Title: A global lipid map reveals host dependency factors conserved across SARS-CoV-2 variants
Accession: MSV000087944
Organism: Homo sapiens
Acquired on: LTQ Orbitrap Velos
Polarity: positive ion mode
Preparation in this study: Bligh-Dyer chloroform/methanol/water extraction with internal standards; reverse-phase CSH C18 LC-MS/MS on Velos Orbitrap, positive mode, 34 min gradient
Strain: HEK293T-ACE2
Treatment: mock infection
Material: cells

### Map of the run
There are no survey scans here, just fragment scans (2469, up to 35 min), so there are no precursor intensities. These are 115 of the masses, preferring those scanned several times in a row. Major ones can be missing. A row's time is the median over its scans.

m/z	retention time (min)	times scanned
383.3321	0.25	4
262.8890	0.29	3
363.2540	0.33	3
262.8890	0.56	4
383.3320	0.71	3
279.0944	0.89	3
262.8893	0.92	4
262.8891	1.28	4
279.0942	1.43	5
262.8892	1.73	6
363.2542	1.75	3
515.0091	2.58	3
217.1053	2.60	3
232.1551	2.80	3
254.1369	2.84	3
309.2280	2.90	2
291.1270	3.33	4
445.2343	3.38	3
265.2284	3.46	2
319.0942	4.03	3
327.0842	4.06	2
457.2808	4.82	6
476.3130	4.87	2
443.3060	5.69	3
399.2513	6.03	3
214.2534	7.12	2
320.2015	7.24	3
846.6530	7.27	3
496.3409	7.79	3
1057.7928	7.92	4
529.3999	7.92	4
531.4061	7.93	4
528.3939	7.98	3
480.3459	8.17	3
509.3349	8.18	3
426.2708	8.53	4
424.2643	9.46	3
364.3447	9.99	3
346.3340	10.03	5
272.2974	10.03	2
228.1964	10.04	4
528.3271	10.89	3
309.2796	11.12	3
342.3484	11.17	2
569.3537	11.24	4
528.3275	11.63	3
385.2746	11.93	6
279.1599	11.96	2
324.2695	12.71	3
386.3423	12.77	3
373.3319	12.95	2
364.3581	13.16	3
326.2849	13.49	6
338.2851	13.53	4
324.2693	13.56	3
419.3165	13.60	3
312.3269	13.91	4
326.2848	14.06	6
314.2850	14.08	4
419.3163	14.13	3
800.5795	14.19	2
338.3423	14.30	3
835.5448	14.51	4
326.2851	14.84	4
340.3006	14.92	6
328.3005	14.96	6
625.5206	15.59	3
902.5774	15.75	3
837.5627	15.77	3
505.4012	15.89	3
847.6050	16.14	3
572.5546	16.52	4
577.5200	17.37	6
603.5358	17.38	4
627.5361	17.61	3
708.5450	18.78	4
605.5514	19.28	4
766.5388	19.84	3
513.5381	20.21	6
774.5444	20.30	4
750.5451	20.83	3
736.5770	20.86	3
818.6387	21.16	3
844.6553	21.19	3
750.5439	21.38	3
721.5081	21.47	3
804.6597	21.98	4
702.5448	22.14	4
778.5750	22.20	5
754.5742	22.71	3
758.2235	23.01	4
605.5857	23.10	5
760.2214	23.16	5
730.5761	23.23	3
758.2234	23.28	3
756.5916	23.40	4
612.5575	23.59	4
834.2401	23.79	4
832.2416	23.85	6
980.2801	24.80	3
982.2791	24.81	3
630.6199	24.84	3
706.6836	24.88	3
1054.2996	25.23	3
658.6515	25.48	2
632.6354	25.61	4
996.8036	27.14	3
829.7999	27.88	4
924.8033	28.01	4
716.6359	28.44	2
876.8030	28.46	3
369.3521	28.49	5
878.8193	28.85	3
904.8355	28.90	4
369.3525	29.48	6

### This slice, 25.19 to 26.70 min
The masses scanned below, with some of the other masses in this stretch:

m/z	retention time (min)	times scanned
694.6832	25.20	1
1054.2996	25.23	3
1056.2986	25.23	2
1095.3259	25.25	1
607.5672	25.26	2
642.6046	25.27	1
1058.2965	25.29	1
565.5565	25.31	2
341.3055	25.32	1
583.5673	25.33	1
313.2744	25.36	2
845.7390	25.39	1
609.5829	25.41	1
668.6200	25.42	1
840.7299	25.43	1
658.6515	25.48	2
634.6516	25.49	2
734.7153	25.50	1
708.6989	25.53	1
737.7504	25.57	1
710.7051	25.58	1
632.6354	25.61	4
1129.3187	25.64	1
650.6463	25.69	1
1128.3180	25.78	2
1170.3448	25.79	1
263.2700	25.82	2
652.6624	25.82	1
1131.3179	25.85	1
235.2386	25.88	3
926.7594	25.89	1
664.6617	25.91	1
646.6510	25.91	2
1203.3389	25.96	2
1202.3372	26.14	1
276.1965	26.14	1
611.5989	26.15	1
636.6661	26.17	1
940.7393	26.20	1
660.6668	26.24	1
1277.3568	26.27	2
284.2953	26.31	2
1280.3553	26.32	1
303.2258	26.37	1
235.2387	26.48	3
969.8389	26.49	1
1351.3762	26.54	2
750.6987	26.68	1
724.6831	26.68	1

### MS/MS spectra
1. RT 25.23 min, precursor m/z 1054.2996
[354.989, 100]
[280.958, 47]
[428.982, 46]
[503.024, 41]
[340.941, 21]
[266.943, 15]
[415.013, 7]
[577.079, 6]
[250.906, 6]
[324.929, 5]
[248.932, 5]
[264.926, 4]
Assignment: Likely siloxane background ion. This scan alone may not settle the call.

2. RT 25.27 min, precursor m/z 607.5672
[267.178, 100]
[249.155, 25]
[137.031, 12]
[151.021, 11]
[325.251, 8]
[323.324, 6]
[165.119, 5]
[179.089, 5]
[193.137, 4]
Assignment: Ion formula C39H75O4+; adduct and structure open. This scan alone may not settle the call. Some main peaks are unassigned, so the spectrum may be mixed.

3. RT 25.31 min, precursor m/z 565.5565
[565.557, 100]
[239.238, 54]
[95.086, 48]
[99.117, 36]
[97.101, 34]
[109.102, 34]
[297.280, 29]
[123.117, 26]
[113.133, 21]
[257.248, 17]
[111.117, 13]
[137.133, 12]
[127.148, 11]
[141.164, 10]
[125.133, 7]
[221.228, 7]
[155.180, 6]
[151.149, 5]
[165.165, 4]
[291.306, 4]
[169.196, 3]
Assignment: Ion formula probably C37H73O3+. This ion alone may not settle the call.
Peak formulas, by exact mass: 95.086: C7H11+ | 97.101: C7H13+ | 99.117: C7H15+ | 109.102: C8H13+ | 111.117: C8H15+ | 113.133: C8H17+ | 123.117: C9H15+ | 125.133: C9H17+ | 127.148: C9H19+ | 137.133: C10H17+ | 141.164: C10H21+ | 151.149: C11H19+ | 155.180: C11H23+ | 165.165: C12H21+ | 169.196: C12H25+ | 221.228: C16H29+ | 239.238: C16H31O+ | 257.248: C16H33O2+ | 291.306: C21H39+ | 297.280: C19H37O2+ | 565.557: C37H73O3+ (precursor)

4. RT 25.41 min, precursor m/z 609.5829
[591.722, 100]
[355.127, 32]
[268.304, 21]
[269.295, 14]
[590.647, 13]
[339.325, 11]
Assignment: Ion formula probably C39H77O4+. Some main peaks are unassigned, so the spectrum may be mixed.

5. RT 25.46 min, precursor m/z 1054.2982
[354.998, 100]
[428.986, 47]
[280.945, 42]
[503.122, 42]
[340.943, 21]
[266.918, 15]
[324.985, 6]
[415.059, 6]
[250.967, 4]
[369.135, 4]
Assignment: Likely siloxane background ion. This scan alone may not settle the call.

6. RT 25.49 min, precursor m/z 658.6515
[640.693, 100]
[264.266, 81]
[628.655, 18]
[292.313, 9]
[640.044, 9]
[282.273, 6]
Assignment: Ion formula C44H84NO2+; adduct and structure open. This scan alone may not settle the call. Some main peaks are unassigned, so the spectrum may be mixed.

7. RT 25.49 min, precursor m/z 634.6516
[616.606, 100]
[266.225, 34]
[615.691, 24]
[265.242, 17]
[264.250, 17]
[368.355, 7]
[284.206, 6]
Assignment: Ion formula C42H84NO2+; adduct and structure open. This scan alone may not settle the call. Some main peaks are unassigned, so the spectrum may be mixed.

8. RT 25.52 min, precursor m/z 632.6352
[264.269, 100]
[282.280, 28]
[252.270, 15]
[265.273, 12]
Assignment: [M+H-H2O]+ of Cer 18:1;O2/24:0, C42H83NO3 (rule-based lipid annotation). Double-bond positions are not determined.
Peak formulas, by exact mass: 252.270: C17H34N+ | 264.269: C18H34N+ | 282.280: C18H36NO+

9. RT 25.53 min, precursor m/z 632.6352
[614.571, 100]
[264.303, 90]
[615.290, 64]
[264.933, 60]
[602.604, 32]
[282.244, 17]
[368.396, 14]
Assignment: Ion formula C42H82NO2+; adduct and structure open. This scan alone may not settle the call. Some main peaks are unassigned, so the spectrum may be mixed.

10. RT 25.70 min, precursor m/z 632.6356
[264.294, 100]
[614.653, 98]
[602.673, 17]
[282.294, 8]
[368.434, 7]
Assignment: Ion formula C42H82NO2+; adduct and structure open. This scan alone may not settle the call. Some main peaks are unassigned, so the spectrum may be mixed.

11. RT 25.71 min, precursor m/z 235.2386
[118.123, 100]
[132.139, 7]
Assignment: Ion formula probably C12H31N2O2+.
Peak formulas, by exact mass: 118.123: C6H16NO+ (loss of C6H15NO) | 132.139: C7H18NO+ (loss of C5H13NO)

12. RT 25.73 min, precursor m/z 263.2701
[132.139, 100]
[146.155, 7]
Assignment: Ion formula probably C14H35N2O2+. This scan alone may not settle the call.
Peak formulas, by exact mass: 132.139: C7H18NO+ (loss of C7H17NO) | 146.155: C8H20NO+ (loss of C6H15NO)

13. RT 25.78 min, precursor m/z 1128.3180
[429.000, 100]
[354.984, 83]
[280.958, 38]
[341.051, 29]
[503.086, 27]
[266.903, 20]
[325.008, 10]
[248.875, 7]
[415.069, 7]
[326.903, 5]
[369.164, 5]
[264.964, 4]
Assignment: Likely siloxane background ion. This scan alone may not settle the call.

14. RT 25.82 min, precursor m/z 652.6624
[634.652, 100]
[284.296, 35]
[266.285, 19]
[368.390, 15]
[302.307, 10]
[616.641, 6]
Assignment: Cer 42:0;O2, C42H85NO3, [M+H]+ (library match). Belongs to ceramide.
Peak formulas, by exact mass: 266.285: C18H36N+ | 284.296: C18H38NO+ | 302.307: C18H40NO2+ | 368.390: C24H50NO+ | 616.641: C42H82NO+ (loss of 2 H2O) | 634.652: C42H84NO2+ (loss of H2O)

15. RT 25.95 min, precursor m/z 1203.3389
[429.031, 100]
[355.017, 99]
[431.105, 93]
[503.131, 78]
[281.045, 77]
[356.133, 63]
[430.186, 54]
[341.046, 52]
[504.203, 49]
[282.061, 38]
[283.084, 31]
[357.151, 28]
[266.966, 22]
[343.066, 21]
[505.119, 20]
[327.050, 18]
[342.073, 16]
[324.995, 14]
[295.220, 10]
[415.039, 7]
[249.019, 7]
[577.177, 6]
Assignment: Likely siloxane background ion. This scan alone may not settle the call.

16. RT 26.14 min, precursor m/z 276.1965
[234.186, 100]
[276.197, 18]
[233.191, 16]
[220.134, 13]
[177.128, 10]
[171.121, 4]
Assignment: Ion formula C17H26NO2+; adduct and structure open.
Peak formulas, by exact mass: 177.128: C12H17O+ (loss of C5H9NO) | 220.134: C13H18NO2+ (loss of C4H8) | 233.191: C16H25O+ (loss of HNCO) | 234.186: C15H24NO+ (loss of C2H2O) | 276.197: C17H26NO2+ (precursor)

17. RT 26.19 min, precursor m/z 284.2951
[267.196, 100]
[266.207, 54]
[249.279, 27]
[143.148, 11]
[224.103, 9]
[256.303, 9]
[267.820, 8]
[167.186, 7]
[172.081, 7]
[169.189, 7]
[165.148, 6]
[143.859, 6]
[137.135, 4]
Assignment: Ion formula probably C18H38NO+. Some main peaks are unassigned, so the spectrum may be mixed.

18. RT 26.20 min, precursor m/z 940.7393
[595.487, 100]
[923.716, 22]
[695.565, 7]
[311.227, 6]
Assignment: Ion formula probably C61H98NO6+.
Peak formulas, by exact mass: 595.487: C43H63O+ | 923.716: C61H95O6+ (loss of NH3)

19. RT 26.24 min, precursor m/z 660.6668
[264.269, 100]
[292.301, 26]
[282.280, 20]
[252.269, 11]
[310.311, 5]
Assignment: Lipid: Cer 18:1;O2/26:0 (C44H87NO3, [M+H-H2O]+).
Peak formulas, by exact mass: 252.269: C17H34N+ | 264.269: C18H34N+ | 282.280: C18H36NO+ | 292.301: C20H38N+ | 310.311: C20H40NO+

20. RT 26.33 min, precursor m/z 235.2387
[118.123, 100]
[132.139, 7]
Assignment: Ion formula probably C12H31N2O2+.
Peak formulas, by exact mass: 118.123: C6H16NO+ (loss of C6H15NO) | 132.139: C7H18NO+ (loss of C5H13NO)

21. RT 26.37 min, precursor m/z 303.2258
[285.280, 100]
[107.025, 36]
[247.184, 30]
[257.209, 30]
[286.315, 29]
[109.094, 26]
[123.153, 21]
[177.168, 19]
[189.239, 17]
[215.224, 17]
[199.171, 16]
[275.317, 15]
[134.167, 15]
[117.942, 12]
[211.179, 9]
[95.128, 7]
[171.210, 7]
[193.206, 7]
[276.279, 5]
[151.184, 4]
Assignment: Ion formula probably C13H32N2NaO4+. This ion alone may not settle the call. Some main peaks are unassigned, so the spectrum may be mixed.

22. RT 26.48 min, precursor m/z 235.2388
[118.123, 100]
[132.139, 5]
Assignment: Ion formula probably C12H31N2O2+.
Peak formulas, by exact mass: 118.123: C6H16NO+ (loss of C6H15NO) | 132.139: C7H18NO+ (loss of C5H13NO)

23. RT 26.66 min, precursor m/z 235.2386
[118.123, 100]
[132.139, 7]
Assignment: Ion formula probably C12H31N2O2+.
Peak formulas, by exact mass: 118.123: C6H16NO+ (loss of C6H15NO) | 132.139: C7H18NO+ (loss of C5H13NO)

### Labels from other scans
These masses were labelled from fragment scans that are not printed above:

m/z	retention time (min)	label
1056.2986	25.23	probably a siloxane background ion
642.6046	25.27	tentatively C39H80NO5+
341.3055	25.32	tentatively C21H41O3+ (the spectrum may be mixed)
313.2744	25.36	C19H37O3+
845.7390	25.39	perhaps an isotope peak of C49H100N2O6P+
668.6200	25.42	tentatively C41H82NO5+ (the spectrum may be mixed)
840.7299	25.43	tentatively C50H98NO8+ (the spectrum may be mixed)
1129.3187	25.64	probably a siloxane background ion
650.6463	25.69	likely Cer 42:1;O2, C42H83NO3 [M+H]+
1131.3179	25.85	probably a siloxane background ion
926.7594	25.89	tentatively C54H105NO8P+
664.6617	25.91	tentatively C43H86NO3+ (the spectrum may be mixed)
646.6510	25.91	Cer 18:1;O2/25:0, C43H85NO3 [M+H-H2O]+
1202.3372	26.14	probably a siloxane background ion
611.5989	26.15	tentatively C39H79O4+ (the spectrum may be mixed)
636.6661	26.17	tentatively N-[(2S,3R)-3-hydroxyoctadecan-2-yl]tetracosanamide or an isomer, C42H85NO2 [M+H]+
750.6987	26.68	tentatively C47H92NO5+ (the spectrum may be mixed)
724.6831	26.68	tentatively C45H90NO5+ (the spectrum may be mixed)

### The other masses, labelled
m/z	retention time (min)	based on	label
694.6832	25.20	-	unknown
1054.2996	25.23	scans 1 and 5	probably a siloxane background ion
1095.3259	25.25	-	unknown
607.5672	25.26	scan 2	probably C39H75O4+ (the spectrum may be mixed)
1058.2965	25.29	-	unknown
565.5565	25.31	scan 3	tentatively C37H73O3+
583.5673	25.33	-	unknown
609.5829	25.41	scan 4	tentatively C39H77O4+ (the spectrum may be mixed)
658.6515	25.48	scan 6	probably C44H84NO2+ (the spectrum may be mixed)
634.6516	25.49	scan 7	probably C42H84NO2+ (the spectrum may be mixed)
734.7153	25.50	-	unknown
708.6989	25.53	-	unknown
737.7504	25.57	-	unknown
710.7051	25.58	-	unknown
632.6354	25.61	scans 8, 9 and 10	Cer 18:1;O2/24:0, C42H83NO3 [M+H-H2O]+
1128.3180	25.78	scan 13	probably a siloxane background ion
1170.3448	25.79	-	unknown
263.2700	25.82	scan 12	tentatively C14H35N2O2+
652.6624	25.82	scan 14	putatively Cer 42:0;O2, C42H85NO3 [M+H]+
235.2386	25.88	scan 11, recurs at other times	tentatively C12H31N2O2+ (perhaps background, or a peak's tail)
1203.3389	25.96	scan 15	probably a siloxane background ion
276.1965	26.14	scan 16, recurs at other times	C17H26NO2+ (perhaps background, or a peak's tail)
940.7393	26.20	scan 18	tentatively C61H98NO6+
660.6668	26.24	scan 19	Cer 18:1;O2/26:0, C44H87NO3 [M+H-H2O]+
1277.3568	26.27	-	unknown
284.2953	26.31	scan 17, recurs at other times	tentatively C18H38NO+ (the spectrum may be mixed) (perhaps background, or a peak's tail)
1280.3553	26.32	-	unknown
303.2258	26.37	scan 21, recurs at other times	tentatively C13H32N2NaO4+ (the spectrum may be mixed) (perhaps background, or a peak's tail)
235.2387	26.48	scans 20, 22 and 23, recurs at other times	tentatively C12H31N2O2+ (perhaps background, or a peak's tail)
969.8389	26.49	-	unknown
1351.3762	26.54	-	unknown